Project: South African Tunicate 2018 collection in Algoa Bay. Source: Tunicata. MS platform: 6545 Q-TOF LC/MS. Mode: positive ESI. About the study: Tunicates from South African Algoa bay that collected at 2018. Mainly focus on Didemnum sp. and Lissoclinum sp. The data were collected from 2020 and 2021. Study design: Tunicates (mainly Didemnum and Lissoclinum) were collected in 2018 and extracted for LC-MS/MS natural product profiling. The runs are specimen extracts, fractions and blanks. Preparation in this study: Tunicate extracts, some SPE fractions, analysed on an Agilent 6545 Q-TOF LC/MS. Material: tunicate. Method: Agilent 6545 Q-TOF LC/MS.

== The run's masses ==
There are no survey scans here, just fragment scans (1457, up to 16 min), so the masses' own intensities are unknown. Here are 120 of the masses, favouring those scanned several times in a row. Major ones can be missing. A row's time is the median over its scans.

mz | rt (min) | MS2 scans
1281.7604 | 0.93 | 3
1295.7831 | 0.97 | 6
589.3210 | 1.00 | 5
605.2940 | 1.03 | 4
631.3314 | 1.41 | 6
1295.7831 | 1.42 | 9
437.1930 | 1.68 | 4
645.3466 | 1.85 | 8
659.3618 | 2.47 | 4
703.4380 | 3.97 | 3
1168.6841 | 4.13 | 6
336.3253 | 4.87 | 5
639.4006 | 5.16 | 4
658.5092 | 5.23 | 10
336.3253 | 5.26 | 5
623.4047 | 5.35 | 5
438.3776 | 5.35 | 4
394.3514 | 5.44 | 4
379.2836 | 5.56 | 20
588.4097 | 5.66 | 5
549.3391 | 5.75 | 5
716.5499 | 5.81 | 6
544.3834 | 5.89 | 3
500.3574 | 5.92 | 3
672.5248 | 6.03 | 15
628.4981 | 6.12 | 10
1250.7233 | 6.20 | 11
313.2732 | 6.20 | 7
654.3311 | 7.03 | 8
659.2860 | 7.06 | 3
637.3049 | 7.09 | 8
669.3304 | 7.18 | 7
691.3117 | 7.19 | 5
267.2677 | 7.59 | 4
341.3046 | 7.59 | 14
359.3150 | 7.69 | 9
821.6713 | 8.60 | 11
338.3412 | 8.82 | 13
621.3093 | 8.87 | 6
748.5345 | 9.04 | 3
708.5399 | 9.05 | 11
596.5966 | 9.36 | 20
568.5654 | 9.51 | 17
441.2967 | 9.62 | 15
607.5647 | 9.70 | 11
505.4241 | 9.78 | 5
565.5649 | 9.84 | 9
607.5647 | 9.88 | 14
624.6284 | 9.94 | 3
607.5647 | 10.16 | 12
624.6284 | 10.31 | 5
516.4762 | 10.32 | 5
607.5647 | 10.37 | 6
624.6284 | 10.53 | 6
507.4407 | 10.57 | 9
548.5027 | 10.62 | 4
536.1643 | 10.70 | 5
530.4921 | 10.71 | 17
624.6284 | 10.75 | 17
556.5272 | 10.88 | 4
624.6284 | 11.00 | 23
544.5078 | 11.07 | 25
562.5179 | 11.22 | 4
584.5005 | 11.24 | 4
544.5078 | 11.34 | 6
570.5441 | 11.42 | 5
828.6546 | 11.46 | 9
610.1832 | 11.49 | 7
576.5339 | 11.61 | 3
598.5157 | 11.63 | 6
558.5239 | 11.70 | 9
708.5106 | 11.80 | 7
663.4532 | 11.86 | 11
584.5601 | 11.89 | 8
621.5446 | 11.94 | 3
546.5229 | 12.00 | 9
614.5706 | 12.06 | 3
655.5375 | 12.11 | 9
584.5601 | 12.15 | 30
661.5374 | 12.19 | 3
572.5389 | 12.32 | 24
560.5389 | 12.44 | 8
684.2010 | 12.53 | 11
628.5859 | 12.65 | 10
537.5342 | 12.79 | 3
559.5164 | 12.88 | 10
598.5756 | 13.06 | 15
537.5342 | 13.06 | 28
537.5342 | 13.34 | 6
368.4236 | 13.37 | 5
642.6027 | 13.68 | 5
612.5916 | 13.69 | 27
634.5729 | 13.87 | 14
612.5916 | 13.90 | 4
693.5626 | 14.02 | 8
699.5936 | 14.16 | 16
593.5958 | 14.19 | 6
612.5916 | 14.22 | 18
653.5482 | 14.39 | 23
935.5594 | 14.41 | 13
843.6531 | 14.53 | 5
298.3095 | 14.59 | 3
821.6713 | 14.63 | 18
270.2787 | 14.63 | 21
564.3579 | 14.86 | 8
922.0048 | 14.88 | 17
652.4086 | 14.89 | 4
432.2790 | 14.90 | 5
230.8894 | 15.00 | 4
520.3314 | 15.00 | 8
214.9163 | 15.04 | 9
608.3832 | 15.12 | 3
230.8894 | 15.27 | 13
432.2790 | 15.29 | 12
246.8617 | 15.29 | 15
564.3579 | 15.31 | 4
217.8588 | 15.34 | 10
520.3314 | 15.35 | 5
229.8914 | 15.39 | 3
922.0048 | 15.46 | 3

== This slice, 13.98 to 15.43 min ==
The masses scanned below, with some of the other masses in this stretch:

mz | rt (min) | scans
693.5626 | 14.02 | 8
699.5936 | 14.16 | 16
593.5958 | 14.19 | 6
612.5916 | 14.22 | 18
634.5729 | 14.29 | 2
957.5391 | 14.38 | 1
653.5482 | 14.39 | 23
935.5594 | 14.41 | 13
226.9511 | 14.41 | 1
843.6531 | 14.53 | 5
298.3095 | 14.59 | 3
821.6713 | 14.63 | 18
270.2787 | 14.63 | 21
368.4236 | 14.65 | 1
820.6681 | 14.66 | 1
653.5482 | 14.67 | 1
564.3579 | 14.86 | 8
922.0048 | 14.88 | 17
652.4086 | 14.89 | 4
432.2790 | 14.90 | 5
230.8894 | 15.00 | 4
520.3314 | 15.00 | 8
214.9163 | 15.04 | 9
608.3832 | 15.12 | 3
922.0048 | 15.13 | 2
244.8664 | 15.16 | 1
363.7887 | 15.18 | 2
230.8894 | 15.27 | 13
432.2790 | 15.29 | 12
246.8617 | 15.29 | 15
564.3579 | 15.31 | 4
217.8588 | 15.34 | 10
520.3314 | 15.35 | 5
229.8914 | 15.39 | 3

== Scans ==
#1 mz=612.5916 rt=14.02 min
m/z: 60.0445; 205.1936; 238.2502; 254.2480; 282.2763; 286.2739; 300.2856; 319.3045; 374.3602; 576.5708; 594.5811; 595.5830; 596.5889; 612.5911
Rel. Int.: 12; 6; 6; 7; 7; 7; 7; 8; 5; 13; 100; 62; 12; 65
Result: Likely formula C38H77NO4 ([M+H]+, ion C38H78NO4+). A better scan would help confirm this. (p = 0.83).
Peaks: 60.0445 = C2H6NO+; 254.2480 = C16H32NO+; 286.2739 = C17H36NO2+; 576.5708 = C38H74NO2+ (2 H2O lost); 594.5811 = C38H76NO3+ (H2O lost); 612.5911 = C38H78NO4+ precursor
Candidates for C38H74O4 [M+NH4]+, with the chance of each: Glycol distearate, CCCCCCCCCCCCCCCCCC(=O)OCCOC(=O)CCCCCCCCCCCCCCCCC, p=0.09; not listed, p=0.91

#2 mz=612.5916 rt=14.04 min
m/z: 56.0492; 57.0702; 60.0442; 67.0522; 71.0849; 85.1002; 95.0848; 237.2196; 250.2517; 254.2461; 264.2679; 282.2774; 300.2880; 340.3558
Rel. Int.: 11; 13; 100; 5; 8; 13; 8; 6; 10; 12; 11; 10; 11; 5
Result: Likely formula C38H77NO4 ([M+H]+, ion C38H78NO4+). (p = 0.93). Likely class: Sphingolipids.
Peaks: 56.0492 = C3H6N+; 57.0702 = C4H9+; 60.0442 = C2H6NO+; 71.0849 = C5H11+; 85.1002 = C6H13+; 95.0848 = C7H11+; 250.2517 = C17H32N+; 264.2679 = C18H34N+; 282.2774 = C18H36NO+; 300.2880 = C18H38NO2+; 340.3558 = C22H46NO+

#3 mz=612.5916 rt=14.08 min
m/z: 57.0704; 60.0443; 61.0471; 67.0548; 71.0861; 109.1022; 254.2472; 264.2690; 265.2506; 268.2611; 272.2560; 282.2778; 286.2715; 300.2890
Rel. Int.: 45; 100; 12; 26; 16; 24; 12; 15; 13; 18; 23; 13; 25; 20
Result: Ion formula probably C38H78NO4+. (p = 0.89).
Peaks: 57.0704 = C4H9+; 67.0548 = C5H7+; 71.0861 = C5H11+; 254.2472 = C16H32NO+; 264.2690 = C18H34N+; 282.2778 = C18H36NO+; 300.2890 = C18H38NO2+

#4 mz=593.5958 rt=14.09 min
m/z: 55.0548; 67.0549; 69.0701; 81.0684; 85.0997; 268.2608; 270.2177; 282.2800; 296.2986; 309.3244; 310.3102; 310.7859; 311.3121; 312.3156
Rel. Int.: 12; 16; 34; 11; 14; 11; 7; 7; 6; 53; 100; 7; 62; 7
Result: Ion formula probably C38H77N2O2+. A better scan would help confirm this. (p = 0.74).
Peaks: 55.0548 = C4H7+; 67.0549 = C5H7+; 69.0701 = C5H9+; 282.2800 = C18H36NO+; 310.3102 = C20H40NO+

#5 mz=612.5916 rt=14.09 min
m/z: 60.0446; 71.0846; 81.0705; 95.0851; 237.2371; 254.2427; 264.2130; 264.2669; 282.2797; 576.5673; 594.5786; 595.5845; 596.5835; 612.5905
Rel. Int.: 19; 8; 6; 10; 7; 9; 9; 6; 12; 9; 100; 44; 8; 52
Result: Likely formula C38H77NO4 ([M+H]+, ion C38H78NO4+). (p = 0.95).
Peaks: 60.0446 = C2H6NO+; 71.0846 = C5H11+; 81.0705 = C6H9+; 95.0851 = C7H11+; 282.2797 = C18H36NO+; 594.5786 = C38H76NO3+ (H2O lost); 612.5905 = C38H78NO4+ precursor

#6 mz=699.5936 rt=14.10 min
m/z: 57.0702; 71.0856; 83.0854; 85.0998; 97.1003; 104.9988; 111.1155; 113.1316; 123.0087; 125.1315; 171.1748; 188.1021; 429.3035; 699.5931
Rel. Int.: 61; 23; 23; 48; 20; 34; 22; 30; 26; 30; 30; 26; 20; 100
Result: Fragments with one fitting formula: 171.1748 C11H23O+, 125.1315 C9H17+, 113.1316 C8H17+, 97.1003 C7H13+, 83.0854 C6H11+, 71.0856 C5H11+, 57.0702 C4H9+. No confident formula. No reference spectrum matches.

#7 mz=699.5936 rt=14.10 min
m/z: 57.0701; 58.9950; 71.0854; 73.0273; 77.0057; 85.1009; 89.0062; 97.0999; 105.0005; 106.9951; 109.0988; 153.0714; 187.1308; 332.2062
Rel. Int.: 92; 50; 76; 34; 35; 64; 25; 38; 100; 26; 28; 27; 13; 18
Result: Likely formula C42H82O5S ([M+H]+, ion C42H83O5S+). (p = 0.83).
Peaks: 57.0701 = C4H9+; 58.9950 = C2H3S+; 71.0854 = C5H11+; 77.0057 = C2H5OS+; 85.1009 = C6H13+; 89.0062 = C3H5OS+; 105.0005 = C3H5O2S+

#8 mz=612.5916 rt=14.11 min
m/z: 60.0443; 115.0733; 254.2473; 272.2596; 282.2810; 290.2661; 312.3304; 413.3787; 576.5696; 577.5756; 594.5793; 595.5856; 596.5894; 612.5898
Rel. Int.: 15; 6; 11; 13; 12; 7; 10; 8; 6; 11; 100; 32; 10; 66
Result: Likely formula C38H77NO4 ([M+H]+, ion C38H78NO4+). A better scan would help confirm this. (p = 0.83).
Peaks: 60.0443 = C2H6NO+; 254.2473 = C16H32NO+; 272.2596 = C16H34NO2+; 576.5696 = C38H74NO2+ (2 H2O lost); 594.5793 = C38H76NO3+ (H2O lost); 612.5898 = C38H78NO4+ precursor
Candidates for C38H74O4 [M+NH4]+, with the chance of each: Glycol distearate, CCCCCCCCCCCCCCCCCC(=O)OCCOC(=O)CCCCCCCCCCCCCCCCC, p=0.09; not listed, p=0.91

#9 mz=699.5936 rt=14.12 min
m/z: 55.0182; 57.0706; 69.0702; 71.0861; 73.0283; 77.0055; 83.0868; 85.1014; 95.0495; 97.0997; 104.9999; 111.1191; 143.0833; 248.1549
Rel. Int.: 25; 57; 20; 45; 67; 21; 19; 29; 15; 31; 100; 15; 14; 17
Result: Likely formula C42H82O5S ([M+H]+, ion C42H83O5S+). (p = 0.84). Likely class: Carboxylic acids and derivatives.
Peaks: 55.0182 = C3H3O+; 57.0706 = C4H9+; 69.0702 = C5H9+; 71.0861 = C5H11+; 73.0283 = C3H5O2+; 77.0055 = C2H5OS+; 85.1014 = C6H13+; 95.0495 = C6H7O+; 104.9999 = C3H5O2S+

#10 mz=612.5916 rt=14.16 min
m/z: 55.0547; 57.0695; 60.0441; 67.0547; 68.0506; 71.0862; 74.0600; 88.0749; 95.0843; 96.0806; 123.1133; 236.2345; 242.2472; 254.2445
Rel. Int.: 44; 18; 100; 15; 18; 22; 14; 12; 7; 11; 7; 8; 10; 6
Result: [M+H]+ of Cer 38:0;O3, C38H77NO4. (p = 0.91).
Peaks: 55.0547 = C4H7+; 57.0695 = C4H9+; 60.0441 = C2H6NO+; 67.0547 = C5H7+; 71.0862 = C5H11+; 74.0600 = C3H8NO+; 88.0749 = C4H10NO+; 96.0806 = C6H10N+; 242.2472 = C15H32NO+

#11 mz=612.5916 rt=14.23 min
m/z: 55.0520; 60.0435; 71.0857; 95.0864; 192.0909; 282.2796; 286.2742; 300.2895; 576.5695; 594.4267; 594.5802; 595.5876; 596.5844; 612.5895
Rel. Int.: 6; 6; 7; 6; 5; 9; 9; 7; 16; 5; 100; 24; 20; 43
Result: Likely formula C38H77NO4 ([M+H]+, ion C38H78NO4+). (p = 0.96).
Peaks: 60.0435 = C2H6NO+; 71.0857 = C5H11+; 95.0864 = C7H11+; 282.2796 = C18H36NO+; 286.2742 = C17H36NO2+; 300.2895 = C18H38NO2+; 576.5695 = C38H74NO2+ (2 H2O lost); 594.5802 = C38H76NO3+ (H2O lost); 612.5895 = C38H78NO4+ precursor

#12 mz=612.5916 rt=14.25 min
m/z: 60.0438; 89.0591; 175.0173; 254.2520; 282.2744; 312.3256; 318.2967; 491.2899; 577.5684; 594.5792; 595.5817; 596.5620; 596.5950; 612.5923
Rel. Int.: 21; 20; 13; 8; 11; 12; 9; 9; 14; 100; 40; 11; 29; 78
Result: Likely formula C38H77NO4 ([M+H]+, ion C38H78NO4+). (p = 0.93).
Peaks: 60.0438 = C2H6NO+; 312.3256 = C20H42NO+; 594.5792 = C38H76NO3+ (H2O lost); 596.5620 = C37H74NO4+ (CH4 lost); 612.5923 = C38H78NO4+ precursor

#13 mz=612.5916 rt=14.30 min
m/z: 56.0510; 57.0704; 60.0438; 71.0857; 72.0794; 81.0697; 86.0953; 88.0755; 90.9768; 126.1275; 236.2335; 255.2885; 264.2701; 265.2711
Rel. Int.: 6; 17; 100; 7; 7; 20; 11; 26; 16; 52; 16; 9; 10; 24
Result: Likely formula C38H77NO4 ([M+H]+, ion C38H78NO4+). (p = 0.95). Likely class: Sphingolipids.
Peaks: 57.0704 = C4H9+; 60.0438 = C2H6NO+; 71.0857 = C5H11+; 81.0697 = C6H9+; 88.0755 = C4H10NO+; 126.1275 = C8H16N+
Candidates for C38H74O4 [M+NH4]+, with the chance of each: Glycol distearate, CCCCCCCCCCCCCCCCCC(=O)OCCOC(=O)CCCCCCCCCCCCCCCCC, p=0.17; not listed, p=0.83

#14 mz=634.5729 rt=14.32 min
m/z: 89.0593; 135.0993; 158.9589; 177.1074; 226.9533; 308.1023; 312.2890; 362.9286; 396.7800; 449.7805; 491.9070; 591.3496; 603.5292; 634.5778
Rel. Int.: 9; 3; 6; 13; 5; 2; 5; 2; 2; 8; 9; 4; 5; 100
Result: Comes out with scan 10, and together they fit one molecule, C38H77NO4, as [M+H]+ there and [M+Na]+ here. The ion is then C38H77NNaO4+.

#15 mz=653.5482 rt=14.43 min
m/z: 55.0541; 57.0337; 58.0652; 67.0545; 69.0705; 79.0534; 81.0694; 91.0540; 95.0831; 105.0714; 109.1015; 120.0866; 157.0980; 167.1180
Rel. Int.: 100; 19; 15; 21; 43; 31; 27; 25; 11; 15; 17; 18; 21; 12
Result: Likely formula C43H74O5 ([M+H-H2O]+, ion C43H73O4+). A better scan would help confirm this. (p = 0.72).
Peaks: 55.0541 = C4H7+; 57.0337 = C3H5O+; 67.0545 = C5H7+; 69.0705 = C5H9+; 79.0534 = C6H7+; 81.0694 = C6H9+; 91.0540 = C7H7+; 109.1015 = C8H13+

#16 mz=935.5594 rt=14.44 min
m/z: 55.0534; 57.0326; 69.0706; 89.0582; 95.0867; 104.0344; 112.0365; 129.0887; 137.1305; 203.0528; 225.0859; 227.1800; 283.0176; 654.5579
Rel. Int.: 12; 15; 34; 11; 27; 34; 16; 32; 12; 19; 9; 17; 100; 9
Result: Probably PI 40:5, C49H85O13P, as [M+Na]+. (p = 0.74).
Peaks: 55.0534 = C4H7+; 57.0326 = C3H5O+; 69.0706 = C5H9+; 203.0528 = C6H12NaO6+; 227.1800 = C17H23+; 283.0176 = C6H13NaO9P+

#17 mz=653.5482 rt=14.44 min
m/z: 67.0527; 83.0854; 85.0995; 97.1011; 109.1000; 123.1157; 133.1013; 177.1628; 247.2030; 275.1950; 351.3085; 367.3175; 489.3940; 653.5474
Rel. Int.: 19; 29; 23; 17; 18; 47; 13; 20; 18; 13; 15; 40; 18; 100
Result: Ion formula probably C43H73O4+. A better scan would help confirm this.

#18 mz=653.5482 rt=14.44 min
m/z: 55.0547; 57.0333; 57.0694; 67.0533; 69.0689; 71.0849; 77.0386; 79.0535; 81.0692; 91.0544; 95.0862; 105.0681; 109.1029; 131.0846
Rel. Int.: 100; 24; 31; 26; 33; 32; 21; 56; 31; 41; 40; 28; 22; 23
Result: Likely formula C43H74O5 ([M+H-H2O]+, ion C43H73O4+). A better scan would help confirm this. (p = 0.79).
Peaks: 55.0547 = C4H7+; 57.0333 = C3H5O+; 57.0694 = C4H9+; 67.0533 = C5H7+; 69.0689 = C5H9+; 71.0849 = C5H11+; 77.0386 = C6H5+; 79.0535 = C6H7+; 81.0692 = C6H9+; 91.0544 = C7H7+; 95.0862 = C7H11+; 131.0846 = C10H11+

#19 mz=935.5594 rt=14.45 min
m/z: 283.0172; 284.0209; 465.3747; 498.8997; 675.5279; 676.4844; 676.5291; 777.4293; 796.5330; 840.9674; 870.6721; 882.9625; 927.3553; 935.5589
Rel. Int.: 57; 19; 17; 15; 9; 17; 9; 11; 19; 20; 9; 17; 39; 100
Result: Probably PI 40:5, C49H85O13P, as [M+Na]+.

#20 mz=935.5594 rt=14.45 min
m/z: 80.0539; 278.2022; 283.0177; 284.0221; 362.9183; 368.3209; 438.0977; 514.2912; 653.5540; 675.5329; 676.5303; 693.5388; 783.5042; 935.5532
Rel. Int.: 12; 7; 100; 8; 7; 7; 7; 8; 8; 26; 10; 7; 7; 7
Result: Probably PI 40:5, C49H85O13P, as [M+Na]+. (p = 0.74).
Peaks: 283.0177 = C6H13NaO9P+; 935.5532 = C49H85NaO13P+ precursor

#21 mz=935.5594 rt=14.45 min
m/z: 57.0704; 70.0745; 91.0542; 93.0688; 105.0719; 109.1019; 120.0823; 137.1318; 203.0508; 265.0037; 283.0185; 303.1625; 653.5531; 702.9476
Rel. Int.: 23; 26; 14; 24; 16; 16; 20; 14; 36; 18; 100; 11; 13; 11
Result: Fragments with one fitting formula: 137.1318 C10H17+, 109.1019 C8H13+, 91.0542 C7H7+, 57.0704 C4H9+. No confident formula. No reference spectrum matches.

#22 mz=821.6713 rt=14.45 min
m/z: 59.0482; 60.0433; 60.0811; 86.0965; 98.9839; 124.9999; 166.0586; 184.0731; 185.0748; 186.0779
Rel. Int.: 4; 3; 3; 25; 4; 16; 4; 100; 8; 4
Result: Ion formula probably C45H94N2O8P+. (p = 0.79).
Peaks: 86.0965 = C5H12N+; 124.9999 = C2H6O4P+; 184.0731 = C5H15NO4P+

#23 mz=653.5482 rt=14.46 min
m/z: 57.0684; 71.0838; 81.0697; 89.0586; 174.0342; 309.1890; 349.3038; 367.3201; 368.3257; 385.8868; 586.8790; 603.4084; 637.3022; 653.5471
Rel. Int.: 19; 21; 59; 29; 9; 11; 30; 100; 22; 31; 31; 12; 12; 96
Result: Ion formula probably C43H73O4+. A better scan would help confirm this.

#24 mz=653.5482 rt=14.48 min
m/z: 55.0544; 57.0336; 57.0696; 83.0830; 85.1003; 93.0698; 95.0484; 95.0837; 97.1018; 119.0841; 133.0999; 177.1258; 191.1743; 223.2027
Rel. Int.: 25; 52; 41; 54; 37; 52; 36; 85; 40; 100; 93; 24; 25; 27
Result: Ion formula probably C43H73O4+. A better scan would help confirm this.

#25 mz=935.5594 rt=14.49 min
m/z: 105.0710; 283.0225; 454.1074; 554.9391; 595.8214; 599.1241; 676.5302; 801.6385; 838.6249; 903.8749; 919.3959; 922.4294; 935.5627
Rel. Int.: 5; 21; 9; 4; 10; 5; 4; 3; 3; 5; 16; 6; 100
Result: Composition C49H85NaO13P+; not identified further. A better scan would help confirm this.

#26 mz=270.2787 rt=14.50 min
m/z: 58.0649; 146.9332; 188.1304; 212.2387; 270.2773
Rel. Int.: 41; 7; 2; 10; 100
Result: Ion formula probably C17H36NO+. (p = 0.85).
Peaks: 58.0649 = C3H8N+; 270.2773 = C17H36NO+ precursor

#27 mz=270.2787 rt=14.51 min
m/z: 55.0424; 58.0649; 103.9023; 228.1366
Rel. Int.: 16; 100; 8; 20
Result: Ion formula probably C17H36NO+. (p = 0.81).
Peaks: 58.0649 = C3H8N+

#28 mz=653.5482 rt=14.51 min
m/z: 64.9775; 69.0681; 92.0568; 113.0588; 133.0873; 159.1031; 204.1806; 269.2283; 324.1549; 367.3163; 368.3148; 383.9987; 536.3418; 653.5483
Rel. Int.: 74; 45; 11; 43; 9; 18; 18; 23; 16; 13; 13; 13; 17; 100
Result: Ion formula probably C43H73O4+. A better scan would help confirm this. Some main peaks are unassigned, so the spectrum may be mixed.

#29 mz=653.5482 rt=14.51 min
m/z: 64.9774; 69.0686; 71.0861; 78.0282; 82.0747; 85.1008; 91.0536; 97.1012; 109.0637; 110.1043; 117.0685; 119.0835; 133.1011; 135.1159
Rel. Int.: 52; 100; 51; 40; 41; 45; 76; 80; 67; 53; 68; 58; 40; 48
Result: Ion formula probably C43H73O4+. A better scan would help confirm this.

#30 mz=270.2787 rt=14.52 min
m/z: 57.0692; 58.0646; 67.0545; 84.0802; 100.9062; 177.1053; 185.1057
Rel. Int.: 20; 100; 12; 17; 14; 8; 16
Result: Composition C17H36NO+; not identified further. (p = 1.00).
Peaks: 57.0692 = C4H9+; 58.0646 = C3H8N+; 67.0545 = C5H7+; 84.0802 = C5H10N+ (C12H26O lost)

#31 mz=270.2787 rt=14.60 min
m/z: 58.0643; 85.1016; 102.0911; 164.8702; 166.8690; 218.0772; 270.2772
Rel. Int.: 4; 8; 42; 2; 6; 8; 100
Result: Likely formula C17H35NO ([M+H]+, ion C17H36NO+). (p = 0.94).
Peaks: 58.0643 = C3H8N+; 85.1016 = C6H13+ (C11H23NO lost); 102.0911 = C5H12NO+ (C12H24 lost); 270.2772 = C17H36NO+ precursor
Candidates for C17H35NO [M+H]+, with the chance of each: 4-tridecylmorpholine, CCCCCCCCCCCCCN1CCOCC1, p=0.43; not listed, p=0.57

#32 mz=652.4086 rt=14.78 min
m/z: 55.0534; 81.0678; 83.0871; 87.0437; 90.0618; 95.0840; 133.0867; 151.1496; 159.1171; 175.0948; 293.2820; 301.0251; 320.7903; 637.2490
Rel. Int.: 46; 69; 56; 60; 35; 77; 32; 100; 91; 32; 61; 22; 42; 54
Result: Fragments with one fitting formula: 159.1171 C12H15+, 133.0867 C6H13O3+, 87.0437 C4H7O2+, 55.0534 C4H7+. Often a marker: 133.0867 (polyethylene glycol unit); isomers are possible. No confident formula. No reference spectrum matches.

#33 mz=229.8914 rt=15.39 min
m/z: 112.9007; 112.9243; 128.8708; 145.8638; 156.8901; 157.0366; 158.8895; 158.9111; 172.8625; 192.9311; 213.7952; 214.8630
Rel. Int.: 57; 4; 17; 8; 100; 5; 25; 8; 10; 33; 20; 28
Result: Likely inorganic or metal-containing ion. (p = 0.65)

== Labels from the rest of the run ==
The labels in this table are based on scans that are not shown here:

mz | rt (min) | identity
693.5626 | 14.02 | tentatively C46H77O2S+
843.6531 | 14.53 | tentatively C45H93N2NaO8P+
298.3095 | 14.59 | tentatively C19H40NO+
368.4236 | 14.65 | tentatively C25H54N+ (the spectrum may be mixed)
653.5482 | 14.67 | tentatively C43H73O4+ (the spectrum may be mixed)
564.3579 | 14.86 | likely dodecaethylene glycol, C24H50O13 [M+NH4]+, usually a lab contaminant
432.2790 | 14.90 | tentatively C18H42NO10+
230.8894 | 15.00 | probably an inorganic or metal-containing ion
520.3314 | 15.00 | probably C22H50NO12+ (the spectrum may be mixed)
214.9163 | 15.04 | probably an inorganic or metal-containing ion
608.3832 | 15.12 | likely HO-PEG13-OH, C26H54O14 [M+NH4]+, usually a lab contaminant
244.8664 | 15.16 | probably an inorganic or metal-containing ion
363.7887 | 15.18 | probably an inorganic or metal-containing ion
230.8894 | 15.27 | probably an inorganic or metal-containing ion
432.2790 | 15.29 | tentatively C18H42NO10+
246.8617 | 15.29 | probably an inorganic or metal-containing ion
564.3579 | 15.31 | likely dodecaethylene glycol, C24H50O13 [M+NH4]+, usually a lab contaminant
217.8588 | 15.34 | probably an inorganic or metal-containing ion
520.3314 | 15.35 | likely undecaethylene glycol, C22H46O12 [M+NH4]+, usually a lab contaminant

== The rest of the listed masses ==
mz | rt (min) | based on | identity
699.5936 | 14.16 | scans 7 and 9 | probably C42H82O5S [M+H]+
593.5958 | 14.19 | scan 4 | tentatively C38H77N2O2+
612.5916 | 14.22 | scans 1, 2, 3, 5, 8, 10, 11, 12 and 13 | Cer 38:0;O3, C38H77NO4 [M+H]+
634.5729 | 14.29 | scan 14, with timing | probably [M+Na]+ of the molecule that gives 612.5916 (Cer 38:0;O3)
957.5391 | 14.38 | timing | probably [M+2Na-H]+ of the molecule that gives 935.5594 (likely PI 40:5)
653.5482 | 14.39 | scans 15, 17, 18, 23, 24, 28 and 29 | probably C43H74O5 [M+H-H2O]+
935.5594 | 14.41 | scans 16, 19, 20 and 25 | likely PI 40:5, C49H85O13P [M+Na]+
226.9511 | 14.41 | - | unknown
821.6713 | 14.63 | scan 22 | tentatively C45H94N2O8P+
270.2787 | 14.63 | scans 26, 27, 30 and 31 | probably C17H35NO [M+H]+
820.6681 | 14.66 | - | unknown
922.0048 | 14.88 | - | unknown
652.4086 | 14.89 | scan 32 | unknown
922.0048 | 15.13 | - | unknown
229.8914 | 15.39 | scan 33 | probably an inorganic or metal-containing ion

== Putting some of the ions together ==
- At 14.22 min, 2 masses probably come from one molecule, Cer 38:0;O3 (C38H77NO4): 612.5916 [M+H]+ and 634.5729 [M+Na]+.
- At 14.41 min, 2 masses probably come from one molecule, likely PI 40:5 (C49H85O13P): 935.5594 [M+Na]+ and 957.5391 [M+2Na-H]+.